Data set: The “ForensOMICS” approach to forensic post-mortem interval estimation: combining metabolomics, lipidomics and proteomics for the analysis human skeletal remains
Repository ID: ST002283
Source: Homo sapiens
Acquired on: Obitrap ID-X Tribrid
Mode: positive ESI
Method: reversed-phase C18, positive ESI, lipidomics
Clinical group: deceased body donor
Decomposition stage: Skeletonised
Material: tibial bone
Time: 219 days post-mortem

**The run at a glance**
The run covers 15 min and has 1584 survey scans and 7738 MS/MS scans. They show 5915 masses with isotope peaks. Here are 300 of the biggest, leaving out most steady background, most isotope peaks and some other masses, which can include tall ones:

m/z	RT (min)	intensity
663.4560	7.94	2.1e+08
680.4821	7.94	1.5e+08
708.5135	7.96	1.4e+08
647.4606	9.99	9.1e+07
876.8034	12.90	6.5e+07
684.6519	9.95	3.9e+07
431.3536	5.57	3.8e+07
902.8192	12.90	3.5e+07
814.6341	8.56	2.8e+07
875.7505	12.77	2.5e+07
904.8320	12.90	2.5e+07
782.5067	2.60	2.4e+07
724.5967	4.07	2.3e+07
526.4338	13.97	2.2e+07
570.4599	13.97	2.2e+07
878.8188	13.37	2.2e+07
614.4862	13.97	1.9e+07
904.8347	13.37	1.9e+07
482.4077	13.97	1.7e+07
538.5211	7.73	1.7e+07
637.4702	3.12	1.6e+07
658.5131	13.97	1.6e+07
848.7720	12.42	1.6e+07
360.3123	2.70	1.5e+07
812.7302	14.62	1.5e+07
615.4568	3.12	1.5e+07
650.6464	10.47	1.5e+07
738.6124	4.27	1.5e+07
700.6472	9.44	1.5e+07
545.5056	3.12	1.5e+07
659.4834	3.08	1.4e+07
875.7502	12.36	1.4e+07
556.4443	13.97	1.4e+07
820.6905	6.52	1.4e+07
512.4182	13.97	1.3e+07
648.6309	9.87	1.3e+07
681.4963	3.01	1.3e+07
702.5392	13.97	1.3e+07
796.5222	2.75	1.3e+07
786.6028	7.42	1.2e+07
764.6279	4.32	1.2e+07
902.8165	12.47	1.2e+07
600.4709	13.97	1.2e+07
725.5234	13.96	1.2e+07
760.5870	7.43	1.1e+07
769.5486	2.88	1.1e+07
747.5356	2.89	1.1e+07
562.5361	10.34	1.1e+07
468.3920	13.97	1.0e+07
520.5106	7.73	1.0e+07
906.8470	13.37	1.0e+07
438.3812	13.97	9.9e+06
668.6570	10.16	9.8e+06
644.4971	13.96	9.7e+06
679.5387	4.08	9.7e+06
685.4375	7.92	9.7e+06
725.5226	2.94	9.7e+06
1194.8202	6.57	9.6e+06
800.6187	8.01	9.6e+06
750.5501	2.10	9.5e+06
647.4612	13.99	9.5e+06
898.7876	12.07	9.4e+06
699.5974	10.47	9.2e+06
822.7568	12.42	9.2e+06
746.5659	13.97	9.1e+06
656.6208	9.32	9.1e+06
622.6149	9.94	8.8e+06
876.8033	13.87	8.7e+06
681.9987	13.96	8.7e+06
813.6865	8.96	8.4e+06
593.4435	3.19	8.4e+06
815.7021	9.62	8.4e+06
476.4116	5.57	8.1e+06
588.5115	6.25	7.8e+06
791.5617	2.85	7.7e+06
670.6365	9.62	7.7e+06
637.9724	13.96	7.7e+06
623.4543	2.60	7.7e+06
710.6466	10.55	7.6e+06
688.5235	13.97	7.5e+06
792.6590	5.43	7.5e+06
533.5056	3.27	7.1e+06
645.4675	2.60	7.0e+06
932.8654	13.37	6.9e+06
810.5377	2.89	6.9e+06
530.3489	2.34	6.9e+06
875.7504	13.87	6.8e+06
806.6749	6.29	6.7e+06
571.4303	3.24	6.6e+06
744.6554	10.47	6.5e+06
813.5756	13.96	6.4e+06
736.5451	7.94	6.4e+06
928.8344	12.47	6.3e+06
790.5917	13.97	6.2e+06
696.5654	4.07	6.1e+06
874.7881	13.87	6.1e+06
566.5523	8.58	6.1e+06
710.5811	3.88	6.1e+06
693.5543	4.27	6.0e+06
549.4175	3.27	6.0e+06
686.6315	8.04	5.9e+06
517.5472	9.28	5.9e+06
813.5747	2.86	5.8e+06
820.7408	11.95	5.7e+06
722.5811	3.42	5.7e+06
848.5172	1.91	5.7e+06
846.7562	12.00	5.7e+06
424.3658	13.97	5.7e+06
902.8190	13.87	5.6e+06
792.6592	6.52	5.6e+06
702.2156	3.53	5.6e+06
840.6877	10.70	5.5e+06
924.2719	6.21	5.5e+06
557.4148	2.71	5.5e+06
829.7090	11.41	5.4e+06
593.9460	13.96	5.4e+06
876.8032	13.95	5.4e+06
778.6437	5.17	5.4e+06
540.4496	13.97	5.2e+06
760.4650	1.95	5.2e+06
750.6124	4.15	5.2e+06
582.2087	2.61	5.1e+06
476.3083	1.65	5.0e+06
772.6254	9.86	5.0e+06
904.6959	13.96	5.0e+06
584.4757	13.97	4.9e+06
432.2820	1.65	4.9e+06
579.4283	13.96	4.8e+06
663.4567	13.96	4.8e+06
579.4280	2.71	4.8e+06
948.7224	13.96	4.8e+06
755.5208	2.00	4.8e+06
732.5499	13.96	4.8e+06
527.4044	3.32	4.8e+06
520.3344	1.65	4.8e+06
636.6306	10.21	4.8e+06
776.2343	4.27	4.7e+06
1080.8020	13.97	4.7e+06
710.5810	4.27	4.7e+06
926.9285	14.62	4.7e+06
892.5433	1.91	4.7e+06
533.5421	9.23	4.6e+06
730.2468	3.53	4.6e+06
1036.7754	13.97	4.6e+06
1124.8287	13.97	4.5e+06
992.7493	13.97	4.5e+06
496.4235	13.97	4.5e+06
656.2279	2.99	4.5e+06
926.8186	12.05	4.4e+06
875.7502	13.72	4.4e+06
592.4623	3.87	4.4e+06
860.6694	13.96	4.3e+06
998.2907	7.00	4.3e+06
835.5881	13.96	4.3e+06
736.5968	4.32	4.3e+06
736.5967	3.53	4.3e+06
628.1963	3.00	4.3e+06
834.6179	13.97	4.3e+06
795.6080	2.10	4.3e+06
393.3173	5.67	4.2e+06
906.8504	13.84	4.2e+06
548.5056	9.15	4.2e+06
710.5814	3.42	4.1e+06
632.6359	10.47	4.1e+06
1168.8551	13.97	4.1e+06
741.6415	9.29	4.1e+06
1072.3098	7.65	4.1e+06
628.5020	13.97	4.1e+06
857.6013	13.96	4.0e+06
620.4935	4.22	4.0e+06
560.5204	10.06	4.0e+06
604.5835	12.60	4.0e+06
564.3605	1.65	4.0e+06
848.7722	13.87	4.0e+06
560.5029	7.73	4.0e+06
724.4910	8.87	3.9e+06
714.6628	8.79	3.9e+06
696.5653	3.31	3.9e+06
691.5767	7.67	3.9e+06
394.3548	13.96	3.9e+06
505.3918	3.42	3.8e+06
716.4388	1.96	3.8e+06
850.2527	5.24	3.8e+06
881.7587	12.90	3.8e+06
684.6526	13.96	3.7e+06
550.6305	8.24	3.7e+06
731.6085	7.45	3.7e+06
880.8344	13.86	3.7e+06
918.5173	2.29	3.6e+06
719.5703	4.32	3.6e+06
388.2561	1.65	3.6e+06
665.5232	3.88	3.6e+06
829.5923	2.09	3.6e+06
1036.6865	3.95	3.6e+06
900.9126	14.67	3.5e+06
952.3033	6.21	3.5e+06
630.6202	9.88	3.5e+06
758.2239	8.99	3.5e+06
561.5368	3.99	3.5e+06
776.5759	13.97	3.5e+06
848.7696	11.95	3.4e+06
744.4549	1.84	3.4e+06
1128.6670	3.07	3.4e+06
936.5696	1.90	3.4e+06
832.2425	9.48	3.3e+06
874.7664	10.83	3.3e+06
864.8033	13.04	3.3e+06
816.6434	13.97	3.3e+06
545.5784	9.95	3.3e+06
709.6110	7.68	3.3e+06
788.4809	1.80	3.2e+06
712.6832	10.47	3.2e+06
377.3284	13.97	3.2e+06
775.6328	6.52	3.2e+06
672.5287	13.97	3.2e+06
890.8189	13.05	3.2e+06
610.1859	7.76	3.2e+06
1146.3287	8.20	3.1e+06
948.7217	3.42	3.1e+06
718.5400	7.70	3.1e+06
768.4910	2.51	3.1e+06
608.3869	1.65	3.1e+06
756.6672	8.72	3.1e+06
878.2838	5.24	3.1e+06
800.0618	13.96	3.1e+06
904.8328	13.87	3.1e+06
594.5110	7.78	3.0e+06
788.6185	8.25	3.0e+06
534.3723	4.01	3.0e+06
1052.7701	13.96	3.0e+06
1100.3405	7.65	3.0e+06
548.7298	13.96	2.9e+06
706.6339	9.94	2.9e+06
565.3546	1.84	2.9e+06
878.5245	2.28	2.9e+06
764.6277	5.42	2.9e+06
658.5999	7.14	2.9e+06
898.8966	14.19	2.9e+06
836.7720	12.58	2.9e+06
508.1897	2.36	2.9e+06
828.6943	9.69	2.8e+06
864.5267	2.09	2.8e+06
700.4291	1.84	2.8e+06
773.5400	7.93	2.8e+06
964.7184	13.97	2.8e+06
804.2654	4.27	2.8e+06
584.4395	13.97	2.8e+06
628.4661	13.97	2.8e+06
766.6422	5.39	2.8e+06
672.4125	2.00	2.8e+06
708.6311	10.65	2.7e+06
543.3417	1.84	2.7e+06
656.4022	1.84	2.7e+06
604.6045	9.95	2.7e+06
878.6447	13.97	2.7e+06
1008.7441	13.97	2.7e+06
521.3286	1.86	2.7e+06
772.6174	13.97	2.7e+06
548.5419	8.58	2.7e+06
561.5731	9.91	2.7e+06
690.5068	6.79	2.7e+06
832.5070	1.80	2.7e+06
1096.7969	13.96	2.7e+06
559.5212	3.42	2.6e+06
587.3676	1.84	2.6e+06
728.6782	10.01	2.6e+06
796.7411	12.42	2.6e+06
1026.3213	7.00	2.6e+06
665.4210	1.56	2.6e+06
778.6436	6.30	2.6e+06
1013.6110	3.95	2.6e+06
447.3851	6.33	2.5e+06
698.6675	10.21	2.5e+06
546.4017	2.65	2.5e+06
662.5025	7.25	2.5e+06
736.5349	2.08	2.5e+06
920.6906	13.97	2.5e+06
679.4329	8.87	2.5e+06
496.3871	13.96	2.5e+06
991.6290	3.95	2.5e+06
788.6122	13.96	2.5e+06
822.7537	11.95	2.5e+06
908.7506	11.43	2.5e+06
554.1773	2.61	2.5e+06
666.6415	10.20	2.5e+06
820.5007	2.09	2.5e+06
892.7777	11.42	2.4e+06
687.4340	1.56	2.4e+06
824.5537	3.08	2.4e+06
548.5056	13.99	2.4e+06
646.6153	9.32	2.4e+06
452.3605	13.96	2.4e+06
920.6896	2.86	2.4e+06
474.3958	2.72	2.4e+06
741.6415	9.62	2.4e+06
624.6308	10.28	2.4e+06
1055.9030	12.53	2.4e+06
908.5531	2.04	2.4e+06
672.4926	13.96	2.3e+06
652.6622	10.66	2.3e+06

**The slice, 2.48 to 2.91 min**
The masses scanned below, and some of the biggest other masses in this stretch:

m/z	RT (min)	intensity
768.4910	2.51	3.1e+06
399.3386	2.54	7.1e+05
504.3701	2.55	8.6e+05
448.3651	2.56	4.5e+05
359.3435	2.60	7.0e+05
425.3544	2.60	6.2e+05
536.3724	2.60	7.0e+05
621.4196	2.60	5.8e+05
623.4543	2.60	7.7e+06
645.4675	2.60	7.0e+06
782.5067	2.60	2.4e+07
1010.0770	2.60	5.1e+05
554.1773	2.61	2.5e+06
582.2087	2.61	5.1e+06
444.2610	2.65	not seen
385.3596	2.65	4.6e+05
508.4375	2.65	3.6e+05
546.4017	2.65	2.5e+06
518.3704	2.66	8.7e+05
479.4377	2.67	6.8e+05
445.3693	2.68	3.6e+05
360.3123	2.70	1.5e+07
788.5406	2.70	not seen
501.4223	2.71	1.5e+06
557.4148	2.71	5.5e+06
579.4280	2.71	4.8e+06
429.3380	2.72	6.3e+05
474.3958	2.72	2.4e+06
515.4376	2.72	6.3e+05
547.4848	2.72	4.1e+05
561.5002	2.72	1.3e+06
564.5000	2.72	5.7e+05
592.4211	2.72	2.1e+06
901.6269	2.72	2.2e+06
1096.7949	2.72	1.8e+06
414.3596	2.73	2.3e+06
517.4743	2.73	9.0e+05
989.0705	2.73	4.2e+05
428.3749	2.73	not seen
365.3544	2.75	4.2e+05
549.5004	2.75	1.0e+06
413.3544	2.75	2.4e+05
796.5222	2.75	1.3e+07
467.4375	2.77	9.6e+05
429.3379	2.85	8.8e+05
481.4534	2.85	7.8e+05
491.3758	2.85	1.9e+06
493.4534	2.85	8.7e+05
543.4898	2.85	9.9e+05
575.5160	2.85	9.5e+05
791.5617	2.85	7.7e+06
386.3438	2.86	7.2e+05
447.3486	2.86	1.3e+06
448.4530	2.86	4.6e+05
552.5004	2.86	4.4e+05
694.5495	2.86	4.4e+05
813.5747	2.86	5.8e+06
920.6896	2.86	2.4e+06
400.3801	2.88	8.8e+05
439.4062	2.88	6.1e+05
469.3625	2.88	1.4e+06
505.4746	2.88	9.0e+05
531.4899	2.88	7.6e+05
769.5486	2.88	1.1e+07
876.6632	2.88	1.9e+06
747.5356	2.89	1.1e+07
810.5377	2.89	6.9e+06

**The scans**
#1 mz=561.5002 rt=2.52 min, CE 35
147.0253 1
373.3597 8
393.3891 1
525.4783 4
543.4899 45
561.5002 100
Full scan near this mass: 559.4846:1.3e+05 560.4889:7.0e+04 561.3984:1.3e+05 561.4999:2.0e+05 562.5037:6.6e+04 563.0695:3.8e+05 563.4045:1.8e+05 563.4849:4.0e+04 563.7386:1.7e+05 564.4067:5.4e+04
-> Tentative composition C35H65N2O3+. (p = 0.88).
Peak assignments: 561.5002: C35H65N2O3+ (precursor); 543.4899: C35H63N2O2+ (loss of H2O); 525.4783: C35H61N2O+ (loss of 2 H2O)
Candidates for C35H64N2O3 [M+H]+, with the chance of each: CC(C)CCCC(C)C1CCC2C3CC(C(CCCCCCN)C(N)=O)C4(O)CC(O)CCC4(C)C3CCC12C (13%); other (87%)

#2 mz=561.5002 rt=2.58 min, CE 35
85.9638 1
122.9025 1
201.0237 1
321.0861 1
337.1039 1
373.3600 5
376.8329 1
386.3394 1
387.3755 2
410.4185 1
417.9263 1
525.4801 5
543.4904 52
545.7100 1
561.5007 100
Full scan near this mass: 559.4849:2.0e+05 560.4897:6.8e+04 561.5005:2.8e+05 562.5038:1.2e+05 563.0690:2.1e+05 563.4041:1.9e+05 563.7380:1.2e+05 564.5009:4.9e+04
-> Tentative composition C35H65N2O3+. (p = 0.79).
Peak assignments: 561.5007: C35H65N2O3+ (precursor); 543.4904: C35H63N2O2+ (loss of H2O); 525.4801: C35H61N2O+ (loss of 2 H2O)
Candidates for C35H64N2O3 [M+H]+, with the chance of each: CCCCCCCCCCCCC(O)C1CCC(C(O)CCCCCCCCCCCCCc2ncccn2)O1 (in silico) (10%); CCCCCCCCCCCCCC(O)C1CCC(C(O)CCCCCCCCCCCCc2ncccn2)O1 (in silico) (3%); other (87%)

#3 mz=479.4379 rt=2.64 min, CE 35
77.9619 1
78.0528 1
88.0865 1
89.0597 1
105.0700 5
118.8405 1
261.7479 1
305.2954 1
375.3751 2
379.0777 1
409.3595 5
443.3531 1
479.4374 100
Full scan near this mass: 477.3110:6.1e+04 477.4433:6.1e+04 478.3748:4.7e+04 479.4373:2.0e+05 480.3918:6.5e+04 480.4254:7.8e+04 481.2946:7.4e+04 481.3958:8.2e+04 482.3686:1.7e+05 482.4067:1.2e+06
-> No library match. Formula candidates: C33H55N2+ 0.54. If C33H55N2+: fragments: 409.3595 C28H45N2+, 375.3751 C25H47N2+, 305.2954 C20H37N2+, 105.0700 C8H9+.

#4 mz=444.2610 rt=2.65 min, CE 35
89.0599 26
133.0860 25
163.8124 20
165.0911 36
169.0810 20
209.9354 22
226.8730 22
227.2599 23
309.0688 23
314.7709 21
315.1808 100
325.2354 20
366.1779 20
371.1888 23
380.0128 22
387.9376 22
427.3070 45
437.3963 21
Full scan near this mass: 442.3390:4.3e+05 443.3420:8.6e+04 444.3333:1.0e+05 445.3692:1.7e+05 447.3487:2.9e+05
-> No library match. No confident formula. By mass alone: 89.0599 C4H9O2+. Possible markers: 89.0599 (polyethylene glycol unit).

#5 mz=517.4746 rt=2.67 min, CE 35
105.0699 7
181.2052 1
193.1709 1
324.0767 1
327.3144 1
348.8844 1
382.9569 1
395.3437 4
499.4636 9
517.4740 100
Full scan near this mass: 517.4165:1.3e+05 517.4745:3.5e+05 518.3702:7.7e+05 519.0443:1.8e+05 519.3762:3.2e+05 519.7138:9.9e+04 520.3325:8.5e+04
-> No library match. Formula candidates: C33H61N2O2+ 0.80; C31H66O3P+ 0.15. The first would be C33H60N2O2 as [M+H]+. If C33H61N2O2+: fragment formulas: 499.4636 C33H59N2O+, 193.1709 C12H21N2+, 105.0699 C8H9+. Precursor loses H2O to 499.4636.

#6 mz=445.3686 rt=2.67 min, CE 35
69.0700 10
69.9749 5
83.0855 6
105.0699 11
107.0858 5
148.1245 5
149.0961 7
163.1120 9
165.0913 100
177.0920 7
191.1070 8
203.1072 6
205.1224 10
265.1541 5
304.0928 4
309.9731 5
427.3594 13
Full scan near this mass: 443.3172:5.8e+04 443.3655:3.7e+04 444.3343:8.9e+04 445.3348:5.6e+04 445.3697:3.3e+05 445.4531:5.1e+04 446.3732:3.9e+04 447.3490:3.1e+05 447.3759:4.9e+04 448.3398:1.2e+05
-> Tentative composition C29H49O3+. (p = 0.66). Class: Prenol lipids.
Peak assignments: 205.1224: C13H17O2+; 203.1072: C13H15O2+; 191.1070: C12H15O2+; 177.0920: C11H13O2+; 165.0913: C10H13O2+; 163.1120: C11H15O+; 149.0961: C10H13O+; 107.0858: C8H11+; 105.0699: C8H9+; 83.0855: C6H11+; 69.0700: C5H9+

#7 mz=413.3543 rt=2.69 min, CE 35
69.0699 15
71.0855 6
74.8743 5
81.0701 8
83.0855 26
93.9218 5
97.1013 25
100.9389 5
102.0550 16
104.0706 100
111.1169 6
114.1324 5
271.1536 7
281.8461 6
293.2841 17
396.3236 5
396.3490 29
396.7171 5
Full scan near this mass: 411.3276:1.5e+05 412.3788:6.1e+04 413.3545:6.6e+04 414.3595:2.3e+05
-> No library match. No confident formula. By mass alone: 111.1169 C8H15+, 104.0706 C4H10NO2+, 102.0550 C4H8NO2+, 97.1013 C7H13+, 83.0855 C6H11+, 81.0701 C6H9+, 71.0855 C5H11+, 69.0699 C5H9+.

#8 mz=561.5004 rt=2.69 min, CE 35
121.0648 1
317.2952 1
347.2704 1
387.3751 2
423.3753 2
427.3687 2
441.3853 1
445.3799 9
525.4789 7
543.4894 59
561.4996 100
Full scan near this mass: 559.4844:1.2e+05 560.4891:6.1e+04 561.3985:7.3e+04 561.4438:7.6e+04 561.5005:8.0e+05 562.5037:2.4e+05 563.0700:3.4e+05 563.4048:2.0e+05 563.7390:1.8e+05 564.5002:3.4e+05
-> Likely formula C35H64N2O3 ([M+H]+, ion C35H65N2O3+). (p = 0.72).
Peak assignments: 561.4996: C35H65N2O3+ (precursor); 543.4894: C35H63N2O2+ (loss of H2O); 525.4789: C35H61N2O+ (loss of 2 H2O); 445.3799: C28H49N2O2+ (loss of C7H16O)
Candidates for C35H64N2O3 [M+H]+, with the chance of each: CCCCCCCCCCCCC(O)C1CCC(C(O)CCCCCCCCCCCCCc2ncccn2)O1 (in silico) (10%); CCCCCCCCCCCCCC(O)C1CCC(C(O)CCCCCCCCCCCCc2ncccn2)O1 (in silico) (3%); other (87%)

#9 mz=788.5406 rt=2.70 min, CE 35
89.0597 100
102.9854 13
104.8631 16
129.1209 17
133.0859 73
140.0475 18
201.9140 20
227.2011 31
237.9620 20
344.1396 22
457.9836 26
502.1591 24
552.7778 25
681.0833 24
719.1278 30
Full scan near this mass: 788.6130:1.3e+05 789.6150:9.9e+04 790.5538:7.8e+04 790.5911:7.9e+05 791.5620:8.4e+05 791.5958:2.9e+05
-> Composition C38H78NO15+; not identified further. This scan alone may not settle the call.

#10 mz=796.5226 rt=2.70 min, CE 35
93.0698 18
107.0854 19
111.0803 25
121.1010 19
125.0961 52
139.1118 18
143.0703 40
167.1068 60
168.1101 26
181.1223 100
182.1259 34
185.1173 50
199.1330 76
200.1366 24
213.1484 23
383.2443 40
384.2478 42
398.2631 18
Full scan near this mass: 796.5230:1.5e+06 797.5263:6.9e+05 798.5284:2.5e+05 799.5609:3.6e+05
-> Likely Trinactin, CCC1CC2CCC(O2)C(C)C(=O)OC(CC)CC2CCC(O2)C(C)C(=O)OC(CC)CC2CCC(O2)C(C)C(=O)OC(C)CC2CCC(O2)C(C)C(=O)O1 or a close isomer (C43H70O12, [M+NH4]+). (p = 0.82).
Peak assignments: 383.2443: C21H35O6+; 213.1484: C12H21O3+; 199.1330: C11H19O3+; 185.1173: C10H17O3+; 181.1223: C11H17O2+; 167.1068: C10H15O2+; 143.0703: C7H11O3+; 139.1118: C9H15O+; 125.0961: C8H13O+; 121.1010: C9H13+; 111.0803: C7H11O+; 107.0854: C8H11+; 93.0698: C7H9+
Candidates for C43H70O12 [M+NH4]+, with the chance of each: Trinactin, CCC1CC2CCC(O2)C(C)C(=O)OC(CC)CC2CCC(O2)C(C)C(=O)OC(CC)CC2CCC(O2)C(C)C(=O)OC(C)CC2CCC(O2)C(C)C(=O)O1 (35%); CCC1CC2CCC(O2)C(C)C(=O)OC(C)CC2CCC(O2)C(C)C(=O)OC(C(C)C)CC2CCC(O2)C(C)C(=O)OC(C)CC2CCC(O2)C(C)C(=O)O1 (23%); other (42%)

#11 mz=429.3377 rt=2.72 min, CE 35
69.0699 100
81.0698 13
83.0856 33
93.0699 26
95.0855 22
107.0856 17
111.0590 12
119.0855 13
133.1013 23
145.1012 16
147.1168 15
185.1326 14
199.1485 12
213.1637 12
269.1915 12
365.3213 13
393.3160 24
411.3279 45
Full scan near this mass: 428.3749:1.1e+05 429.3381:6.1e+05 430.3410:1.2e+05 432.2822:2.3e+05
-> Likely formula C28H44O3 ([M+H]+, ion C28H45O3+). (p = 0.85).
Peak assignments: 393.3160: C28H41O+ (loss of 2 H2O); 365.3213: C27H41+ (loss of CH2O2 + H2O); 213.1637: C16H21+; 199.1485: C15H19+; 185.1326: C14H17+; 147.1168: C11H15+; 145.1012: C11H13+; 119.0855: C9H11+; 107.0856: C8H11+; 95.0855: C7H11+; 93.0699: C7H9+; 83.0856: C6H11+; 81.0698: C6H9+; 69.0699: C5H9+
Candidates for C28H44O3 [M+H]+, with the chance of each: Ergosterol peroxide, CC(C)C(C)C=CC(C)C1CCC2C1(C)CCC1C23C=CC2(CC(O)CCC12C)OO3 (10%); 3beta,5alpha-dihydroxyergosta-7,22-dien-6-one, CC(C)C(C)C=CC(C)C1CCC2C3=CC(=O)C4(O)CC(O)CCC4(C)C3CCC21C (6%); Tylopiol B, CC(C)C(C)C=CC(C)C1CCC2C3=CCC4CC(O)CCC4(C)C(CC(=O)C21C)O3 (4%); other (80%)

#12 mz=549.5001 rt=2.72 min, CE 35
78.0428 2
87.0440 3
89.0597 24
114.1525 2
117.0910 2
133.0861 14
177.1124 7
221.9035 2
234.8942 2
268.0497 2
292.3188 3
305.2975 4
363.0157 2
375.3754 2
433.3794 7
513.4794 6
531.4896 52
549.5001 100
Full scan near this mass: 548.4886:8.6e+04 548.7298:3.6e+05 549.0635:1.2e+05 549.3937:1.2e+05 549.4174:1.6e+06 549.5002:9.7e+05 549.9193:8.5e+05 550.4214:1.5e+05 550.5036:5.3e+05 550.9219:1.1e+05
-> Tentative composition C34H65N2O3+. (p = 0.53) The spectrum may be mixed.
Peak assignments: 549.5001: C34H65N2O3+ (precursor); 531.4896: C34H63N2O2+ (loss of H2O); 513.4794: C34H61N2O+ (loss of 2 H2O); 433.3794: C27H49N2O2+ (loss of C7H16O); 117.0910: C6H13O2+; 87.0440: C4H7O2+
Candidates for C34H64N2O3 [M+H]+, with the chance of each: CCCCCCCCCCCCC(O)C1CCC(C(O)CCCCCCCCCCCCc2ccnn2C)O1 (40%); other (60%)

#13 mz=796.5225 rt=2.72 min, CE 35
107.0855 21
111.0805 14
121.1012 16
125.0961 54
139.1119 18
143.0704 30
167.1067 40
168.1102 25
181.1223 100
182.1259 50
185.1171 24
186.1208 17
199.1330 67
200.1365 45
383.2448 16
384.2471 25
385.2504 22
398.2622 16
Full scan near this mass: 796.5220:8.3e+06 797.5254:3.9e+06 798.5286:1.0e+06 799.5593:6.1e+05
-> Likely Trinactin, CCC1CC2CCC(O2)C(C)C(=O)OC(CC)CC2CCC(O2)C(C)C(=O)OC(CC)CC2CCC(O2)C(C)C(=O)OC(C)CC2CCC(O2)C(C)C(=O)O1 or a close isomer (C43H70O12, [M+NH4]+). (p = 0.83).
Peak assignments: 398.2622: C29H34O+•; 383.2448: C24H33NO3+•; 199.1330: C11H19O3+; 185.1171: C10H17O3+; 181.1223: C11H17O2+; 167.1067: C10H15O2+; 143.0704: C7H11O3+; 139.1119: C9H15O+; 125.0961: C8H13O+; 121.1012: C9H13+; 111.0805: C7H11O+; 107.0855: C8H11+
Candidates for C43H70O12 [M+NH4]+, with the chance of each: Trinactin, CCC1CC2CCC(O2)C(C)C(=O)OC(CC)CC2CCC(O2)C(C)C(=O)OC(CC)CC2CCC(O2)C(C)C(=O)OC(C)CC2CCC(O2)C(C)C(=O)O1 (35%); CCC1CC2CCC(O2)C(C)C(=O)OC(C)CC2CCC(O2)C(C)C(=O)OC(C(C)C)CC2CCC(O2)C(C)C(=O)OC(C)CC2CCC(O2)C(C)C(=O)O1 (23%); other (42%)

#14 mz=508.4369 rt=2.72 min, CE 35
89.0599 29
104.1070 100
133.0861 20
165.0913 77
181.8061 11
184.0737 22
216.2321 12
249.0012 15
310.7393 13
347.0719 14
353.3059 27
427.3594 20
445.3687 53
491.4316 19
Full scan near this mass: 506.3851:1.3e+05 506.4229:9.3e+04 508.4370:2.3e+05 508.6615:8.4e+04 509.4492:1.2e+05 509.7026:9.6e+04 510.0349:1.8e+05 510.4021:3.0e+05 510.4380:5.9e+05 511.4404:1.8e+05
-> Tentative composition C31H58NO4+. (p = 0.51).
Peak assignments: 445.3687: C29H49O3+; 353.3059: C22H41O3+ (loss of C9H17NO); 216.2321: C13H30NO+; 165.0913: C10H13O2+

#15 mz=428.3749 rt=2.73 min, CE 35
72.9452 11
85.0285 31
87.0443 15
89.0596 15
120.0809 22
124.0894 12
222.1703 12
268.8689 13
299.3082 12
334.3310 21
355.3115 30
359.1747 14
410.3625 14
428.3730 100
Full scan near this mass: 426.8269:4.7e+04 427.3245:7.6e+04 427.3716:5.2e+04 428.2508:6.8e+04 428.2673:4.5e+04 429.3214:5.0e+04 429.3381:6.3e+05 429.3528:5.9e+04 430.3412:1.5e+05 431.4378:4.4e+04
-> Tentative composition C25H50NO4+.

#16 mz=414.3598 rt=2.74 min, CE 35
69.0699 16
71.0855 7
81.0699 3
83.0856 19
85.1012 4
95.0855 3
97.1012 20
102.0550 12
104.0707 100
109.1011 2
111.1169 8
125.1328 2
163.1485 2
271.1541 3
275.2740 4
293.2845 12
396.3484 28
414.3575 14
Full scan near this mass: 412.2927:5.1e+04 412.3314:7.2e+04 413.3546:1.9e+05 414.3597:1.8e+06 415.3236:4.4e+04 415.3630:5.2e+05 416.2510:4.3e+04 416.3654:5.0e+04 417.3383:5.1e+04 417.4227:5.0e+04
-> Composition C24H48NO4+; not identified further. (p = 1.00). Class: Carboxylic acids and derivatives.
Peak assignments: 414.3575: C24H48NO4+ (precursor); 396.3484: C24H46NO3+ (loss of H2O); 293.2845: C20H37O+ (loss of C4H11NO3); 111.1169: C8H15+; 104.0707: C4H10NO2+; 102.0550: C4H8NO2+; 97.1012: C7H13+; 83.0856: C6H11+; 71.0855: C5H11+; 69.0699: C5H9+

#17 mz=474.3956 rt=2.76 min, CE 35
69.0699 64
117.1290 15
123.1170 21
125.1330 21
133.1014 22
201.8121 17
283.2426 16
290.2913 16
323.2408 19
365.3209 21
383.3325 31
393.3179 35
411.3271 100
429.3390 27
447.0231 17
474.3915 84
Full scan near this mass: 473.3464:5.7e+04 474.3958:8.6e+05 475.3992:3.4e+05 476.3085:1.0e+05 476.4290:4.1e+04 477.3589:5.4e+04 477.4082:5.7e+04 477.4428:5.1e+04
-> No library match. No confident formula. Precursor loses C3H9NO2 to 383.3325. By mass alone: 125.1330 C9H17+, 123.1170 C9H15+, 69.0699 C5H9+.

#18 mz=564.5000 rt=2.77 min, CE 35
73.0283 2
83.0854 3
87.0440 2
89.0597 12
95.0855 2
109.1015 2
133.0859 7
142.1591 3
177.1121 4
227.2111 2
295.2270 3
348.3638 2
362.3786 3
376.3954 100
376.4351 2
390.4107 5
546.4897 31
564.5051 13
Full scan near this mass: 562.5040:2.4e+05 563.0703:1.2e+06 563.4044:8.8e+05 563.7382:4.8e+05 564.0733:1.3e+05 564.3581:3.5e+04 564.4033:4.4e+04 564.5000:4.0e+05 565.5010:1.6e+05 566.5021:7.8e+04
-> Tentative composition C35H66NO4+. (p = 0.78).
Peak assignments: 564.5051: C35H66NO4+ (precursor); 546.4897: C35H64NO3+ (loss of H2O); 390.4107: C27H52N+ (loss of C8H14O4); 376.3954: C26H50N+ (loss of C9H16O4)

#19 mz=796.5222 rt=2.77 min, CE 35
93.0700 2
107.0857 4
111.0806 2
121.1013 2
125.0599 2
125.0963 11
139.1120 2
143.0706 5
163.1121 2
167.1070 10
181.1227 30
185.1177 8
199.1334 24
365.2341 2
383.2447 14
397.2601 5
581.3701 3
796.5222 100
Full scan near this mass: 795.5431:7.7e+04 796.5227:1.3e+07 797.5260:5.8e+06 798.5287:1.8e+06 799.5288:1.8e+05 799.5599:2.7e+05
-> Neutral formula C43H70O12 ([M+NH4]+); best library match Trinactin, SMILES CCC1CC2CCC(O2)C(C)C(=O)OC(CC)CC2CCC(O2)C(C)C(=O)OC(CC)CC2CCC(O2)C(C)C(=O)OC(C)CC2CCC(O2)C(C)C(=O)O1. (Phenylpropanoids and polyketides > Macrolides and analogues).
Peak assignments: 796.5222: C43H74NO12+ (precursor); 397.2601: C22H37O6+; 383.2447: C21H35O6+; 199.1334: C11H19O3+; 185.1177: C10H17O3+; 181.1227: C11H17O2+; 167.1070: C10H15O2+; 163.1121: C11H15O+; 143.0706: C7H11O3+; 125.0963: C8H13O+; 121.1013: C9H13+; 111.0806: C7H11O+; 107.0857: C8H11+; 93.0700: C7H9+

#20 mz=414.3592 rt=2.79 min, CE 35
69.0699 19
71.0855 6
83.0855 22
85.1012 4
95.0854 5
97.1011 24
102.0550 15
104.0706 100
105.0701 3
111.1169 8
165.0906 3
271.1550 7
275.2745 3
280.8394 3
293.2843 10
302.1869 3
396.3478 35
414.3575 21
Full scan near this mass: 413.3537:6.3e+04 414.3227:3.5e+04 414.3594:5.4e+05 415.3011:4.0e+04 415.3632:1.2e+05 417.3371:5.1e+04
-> Composition C24H48NO4+; not identified further. (p = 1.00). Class: Carboxylic acids and derivatives.
Peak assignments: 414.3575: C24H48NO4+ (precursor); 396.3478: C24H46NO3+ (loss of H2O); 293.2843: C20H37O+ (loss of C4H11NO3); 111.1169: C8H15+; 104.0706: C4H10NO2+; 102.0550: C4H8NO2+; 97.1011: C7H13+; 95.0854: C7H11+; 85.1012: C6H13+; 83.0855: C6H11+; 71.0855: C5H11+; 69.0699: C5H9+

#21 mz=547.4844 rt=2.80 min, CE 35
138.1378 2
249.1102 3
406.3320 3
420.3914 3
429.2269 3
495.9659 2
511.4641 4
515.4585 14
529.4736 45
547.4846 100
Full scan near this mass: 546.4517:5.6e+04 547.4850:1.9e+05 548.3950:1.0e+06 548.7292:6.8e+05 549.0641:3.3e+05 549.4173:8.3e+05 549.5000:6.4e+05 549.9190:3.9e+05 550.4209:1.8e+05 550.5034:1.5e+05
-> Tentative composition C34H63N2O3+. (p = 0.67).
Peak assignments: 547.4846: C34H63N2O3+ (precursor); 529.4736: C34H61N2O2+ (loss of H2O); 515.4585: C33H59N2O2+ (loss of CH4O); 511.4641: C34H59N2O+ (loss of 2 H2O); 406.3320: C25H44NO3+ (loss of C9H19N)
Candidates for C34H62N2O3 [M+H]+, with the chance of each: CCCCCCCCCCCCC(O)C1CCC(C(O)CCCCCCCCCCCCc2ncccn2)O1 (37%); CCCCCCCCCCCCC(O)C1CCC(C(O)CCCCCCCCCCCCc2cncnc2)O1 (6%); other (57%)

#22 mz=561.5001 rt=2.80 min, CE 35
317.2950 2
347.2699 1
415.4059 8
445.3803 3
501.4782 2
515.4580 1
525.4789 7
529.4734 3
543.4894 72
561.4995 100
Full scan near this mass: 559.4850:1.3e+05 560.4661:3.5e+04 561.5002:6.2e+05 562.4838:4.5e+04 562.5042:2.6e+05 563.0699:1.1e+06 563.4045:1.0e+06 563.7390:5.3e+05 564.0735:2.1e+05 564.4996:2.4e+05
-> Likely formula C35H64N2O3 ([M+H]+, ion C35H65N2O3+). (p = 0.72).
Peak assignments: 561.4995: C35H65N2O3+ (precursor); 543.4894: C35H63N2O2+ (loss of H2O); 529.4734: C34H61N2O2+ (loss of CH4O); 525.4789: C35H61N2O+ (loss of 2 H2O); 445.3803: C28H49N2O2+ (loss of C7H16O); 415.4059: C28H51N2+ (loss of C7H14O3)
Candidates for C35H64N2O3 [M+H]+, with the chance of each: CCCCCCCCCCCCC(O)C1CCC(C(O)CCCCCCCCCCCCCc2ncccn2)O1 (in silico) (10%); CCCCCCCCCCCCCC(O)C1CCC(C(O)CCCCCCCCCCCCc2ncccn2)O1 (in silico) (3%); other (87%)

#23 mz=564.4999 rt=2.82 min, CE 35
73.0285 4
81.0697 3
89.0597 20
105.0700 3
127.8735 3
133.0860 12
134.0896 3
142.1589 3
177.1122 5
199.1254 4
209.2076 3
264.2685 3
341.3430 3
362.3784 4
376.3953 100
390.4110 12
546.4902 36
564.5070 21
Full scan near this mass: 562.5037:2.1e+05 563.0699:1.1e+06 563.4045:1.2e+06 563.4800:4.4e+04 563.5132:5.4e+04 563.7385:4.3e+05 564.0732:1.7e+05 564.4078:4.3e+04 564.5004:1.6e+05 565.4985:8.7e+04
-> Tentative composition C35H66NO4+. (p = 0.78) The spectrum may be mixed.
Peak assignments: 546.4902: C35H64NO3+ (loss of H2O); 390.4110: C27H52N+ (loss of C8H14O4); 376.3953: C26H50N+ (loss of C9H16O4)

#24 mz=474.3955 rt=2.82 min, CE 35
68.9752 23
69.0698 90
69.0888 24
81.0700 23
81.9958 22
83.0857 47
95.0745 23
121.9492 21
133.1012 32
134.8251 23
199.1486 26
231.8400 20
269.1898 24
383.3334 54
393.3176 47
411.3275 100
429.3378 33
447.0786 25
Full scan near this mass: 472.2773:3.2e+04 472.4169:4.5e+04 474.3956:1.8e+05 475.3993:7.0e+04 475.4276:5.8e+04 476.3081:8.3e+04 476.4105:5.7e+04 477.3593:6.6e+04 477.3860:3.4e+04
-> Tentative composition C30H52NO3+. (p = 0.87).
Peak assignments: 429.3378: C28H45O3+ (loss of C2H7N); 411.3275: C28H43O2+; 199.1486: C15H19+; 83.0857: C6H11+; 81.0700: C6H9+; 69.0698: C5H9+

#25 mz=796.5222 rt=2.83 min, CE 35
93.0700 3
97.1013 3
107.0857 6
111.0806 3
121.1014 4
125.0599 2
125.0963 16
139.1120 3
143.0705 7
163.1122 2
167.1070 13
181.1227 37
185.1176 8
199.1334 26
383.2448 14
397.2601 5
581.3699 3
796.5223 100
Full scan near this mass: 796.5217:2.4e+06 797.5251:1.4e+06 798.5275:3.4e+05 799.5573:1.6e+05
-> Composition C43H74NO12+; not identified further. (p = 1.00). Class: Macrolides and analogues.
Peak assignments: 796.5223: C43H74NO12+ (precursor); 581.3699: C32H53O9+; 397.2601: C22H37O6+; 383.2448: C24H33NO3+•; 199.1334: C11H19O3+; 185.1176: C10H17O3+; 181.1227: C11H17O2+; 167.1070: C10H15O2+; 163.1122: C11H15O+; 143.0705: C7H11O3+; 139.1120: C9H15O+; 125.0963: C8H13O+; 125.0599: C7H9O2+; 121.1014: C9H13+; 111.0806: C7H11O+; 107.0857: C8H11+; 97.1013: C7H13+; 93.0700: C7H9+

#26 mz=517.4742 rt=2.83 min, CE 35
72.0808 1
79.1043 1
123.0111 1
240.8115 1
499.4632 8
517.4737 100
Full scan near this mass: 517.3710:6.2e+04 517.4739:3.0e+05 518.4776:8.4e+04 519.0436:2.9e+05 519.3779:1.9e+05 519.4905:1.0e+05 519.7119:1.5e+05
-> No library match. Formula candidates: C33H61N2O2+ 0.93. The first would be C33H60N2O2 as [M+H]+. If C33H61N2O2+: fragments: 499.4632 C33H59N2O+, 72.0808 C4H10N+. Precursor loses H2O to 499.4632.

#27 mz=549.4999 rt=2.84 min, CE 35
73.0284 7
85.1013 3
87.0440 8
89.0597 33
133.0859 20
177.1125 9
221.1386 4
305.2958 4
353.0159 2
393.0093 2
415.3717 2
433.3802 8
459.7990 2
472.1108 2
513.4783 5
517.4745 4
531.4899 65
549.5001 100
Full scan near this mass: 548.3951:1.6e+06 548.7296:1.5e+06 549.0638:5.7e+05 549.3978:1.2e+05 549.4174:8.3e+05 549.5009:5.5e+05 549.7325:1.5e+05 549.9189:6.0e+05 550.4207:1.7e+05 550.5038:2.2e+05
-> Tentative composition C34H65N2O3+. (p = 0.53) The spectrum may be mixed.
Peak assignments: 549.5001: C34H65N2O3+ (precursor); 531.4899: C34H63N2O2+ (loss of H2O); 517.4745: C33H61N2O2+ (loss of CH4O); 513.4783: C34H61N2O+ (loss of 2 H2O); 433.3802: C27H49N2O2+ (loss of C7H16O); 305.2958: C20H37N2+; 87.0440: C4H7O2+; 85.1013: C6H13+; 73.0284: C3H5O2+
Candidates for C34H64N2O3 [M+H]+, with the chance of each: CCCCCCCCCCCCC(O)C1CCC(C(O)CCCCCCCCCCCCc2ccnn2C)O1 (40%); other (60%)

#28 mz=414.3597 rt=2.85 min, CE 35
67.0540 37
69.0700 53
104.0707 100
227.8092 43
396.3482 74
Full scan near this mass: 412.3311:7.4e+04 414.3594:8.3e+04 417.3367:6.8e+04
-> Composition C24H48NO4+; not identified further. (p = 0.97).
Peak assignments: 396.3482: C24H46NO3+ (loss of H2O); 104.0707: C4H10NO2+; 69.0700: C5H9+; 67.0540: C5H7+

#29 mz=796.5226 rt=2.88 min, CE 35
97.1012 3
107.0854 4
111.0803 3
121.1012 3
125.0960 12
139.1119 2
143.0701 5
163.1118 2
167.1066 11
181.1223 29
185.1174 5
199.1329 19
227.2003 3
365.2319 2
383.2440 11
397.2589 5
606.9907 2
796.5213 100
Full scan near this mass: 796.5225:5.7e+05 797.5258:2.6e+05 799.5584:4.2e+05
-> C43H70O12, [M+NH4]+: Trinactin or an isomer (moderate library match). C1(CC)CC2CCC(O2)C(C)C(=O)OC(CC)CC2CCC(O2)C(C)C(=O)OC(CC)CC2CCC(O2)C(C)C(=O)OC(C)CC2CCC(O2)C(C)C(=O)O1. (Phenylpropanoids and polyketides / Macrolides and analogues).
Peak assignments: 796.5213: C43H74NO12+ (precursor); 397.2589: C22H37O6+; 383.2440: C21H35O6+; 365.2319: C21H33O5+; 199.1329: C11H19O3+; 185.1174: C10H17O3+; 181.1223: C11H17O2+; 167.1066: C10H15O2+; 163.1118: C11H15O+; 143.0701: C7H11O3+; 125.0960: C8H13O+; 121.1012: C9H13+; 111.0803: C7H11O+; 107.0854: C8H11+

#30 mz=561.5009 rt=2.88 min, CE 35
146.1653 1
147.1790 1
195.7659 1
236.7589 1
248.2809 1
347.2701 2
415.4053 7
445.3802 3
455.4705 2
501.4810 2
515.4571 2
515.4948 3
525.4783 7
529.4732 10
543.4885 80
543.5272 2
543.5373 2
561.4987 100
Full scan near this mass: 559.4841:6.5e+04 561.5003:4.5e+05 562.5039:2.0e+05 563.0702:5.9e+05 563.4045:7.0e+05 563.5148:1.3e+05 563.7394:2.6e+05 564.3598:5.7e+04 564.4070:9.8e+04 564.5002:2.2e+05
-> Tentative composition C35H65N2O3+. (p = 0.79).
Peak assignments: 561.4987: C35H65N2O3+ (precursor); 543.4885: C35H63N2O2+ (loss of H2O); 529.4732: C34H61N2O2+ (loss of CH4O); 525.4783: C35H61N2O+ (loss of 2 H2O); 415.4053: C28H51N2+ (loss of C7H14O3)
Candidates for C35H64N2O3 [M+H]+, with the chance of each: CCCCCCCCCCCCC(O)C1CCC(C(O)CCCCCCCCCCCCCc2ncccn2)O1 (in silico) (10%); CCCCCCCCCCCCCC(O)C1CCC(C(O)CCCCCCCCCCCCc2ncccn2)O1 (in silico) (3%); other (87%)

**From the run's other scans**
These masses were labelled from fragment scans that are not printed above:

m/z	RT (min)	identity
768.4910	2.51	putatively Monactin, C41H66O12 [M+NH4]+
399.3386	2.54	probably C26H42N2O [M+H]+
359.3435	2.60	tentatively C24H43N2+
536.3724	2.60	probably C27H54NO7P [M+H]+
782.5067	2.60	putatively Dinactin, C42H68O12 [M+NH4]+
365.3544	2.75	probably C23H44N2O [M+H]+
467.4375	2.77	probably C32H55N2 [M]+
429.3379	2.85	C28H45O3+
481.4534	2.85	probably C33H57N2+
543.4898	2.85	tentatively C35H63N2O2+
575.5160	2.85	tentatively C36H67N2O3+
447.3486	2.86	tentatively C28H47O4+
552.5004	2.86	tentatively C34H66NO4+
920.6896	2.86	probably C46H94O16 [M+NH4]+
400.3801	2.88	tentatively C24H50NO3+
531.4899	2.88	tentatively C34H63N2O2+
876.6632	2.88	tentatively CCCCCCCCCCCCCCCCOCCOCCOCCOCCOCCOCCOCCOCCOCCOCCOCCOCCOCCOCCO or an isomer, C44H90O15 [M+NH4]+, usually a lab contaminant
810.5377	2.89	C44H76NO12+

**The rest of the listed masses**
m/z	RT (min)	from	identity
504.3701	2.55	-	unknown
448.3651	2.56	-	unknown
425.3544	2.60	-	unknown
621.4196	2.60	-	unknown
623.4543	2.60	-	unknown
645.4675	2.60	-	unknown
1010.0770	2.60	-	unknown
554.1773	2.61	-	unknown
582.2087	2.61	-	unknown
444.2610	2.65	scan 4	unknown
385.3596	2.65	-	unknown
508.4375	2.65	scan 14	tentatively C31H58NO4+
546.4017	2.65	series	probably a PEG-type polymer or detergent, one of a series with steps of C2H4O
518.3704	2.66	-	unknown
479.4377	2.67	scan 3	unknown
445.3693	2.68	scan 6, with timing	C29H49O3+, probably an in-source fragment of the molecule that gives 508.4375 (tentatively C31H58NO4+)
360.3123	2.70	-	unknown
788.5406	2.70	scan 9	probably C38H78NO15+ (not in the survey scan, so doubtful)
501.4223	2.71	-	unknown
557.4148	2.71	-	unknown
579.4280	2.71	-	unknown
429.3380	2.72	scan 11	probably C28H44O3 [M+H]+
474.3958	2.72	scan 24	tentatively C30H52NO3+
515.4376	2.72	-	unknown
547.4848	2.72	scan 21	tentatively C34H63N2O3+
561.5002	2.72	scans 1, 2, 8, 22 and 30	probably C35H64N2O3 [M+H]+
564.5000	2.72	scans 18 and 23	tentatively C35H66NO4+
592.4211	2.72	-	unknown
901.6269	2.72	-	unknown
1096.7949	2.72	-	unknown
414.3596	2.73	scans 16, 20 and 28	C24H48NO4+
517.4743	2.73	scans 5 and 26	unknown
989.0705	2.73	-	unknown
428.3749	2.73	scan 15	tentatively C25H50NO4+ (not in the survey scan, so doubtful)
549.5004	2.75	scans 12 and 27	tentatively C34H65N2O3+ (the spectrum may be mixed)
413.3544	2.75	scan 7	unknown
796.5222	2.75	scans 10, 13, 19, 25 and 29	likely Trinactin or an isomer, C43H70O12 [M+NH4]+
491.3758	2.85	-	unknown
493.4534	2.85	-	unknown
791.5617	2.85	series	probably a PEG-type polymer or detergent, one of a series with steps of C2H4O
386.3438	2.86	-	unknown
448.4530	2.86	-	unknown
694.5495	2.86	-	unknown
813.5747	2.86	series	probably a PEG-type polymer or detergent, one of a series with steps of C2H4O
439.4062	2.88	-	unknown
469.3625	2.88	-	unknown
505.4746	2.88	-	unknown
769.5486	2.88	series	probably a PEG-type polymer or detergent, one of a series with steps of C2H4O
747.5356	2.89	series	probably a PEG-type polymer or detergent, one of a series with steps of C2H4O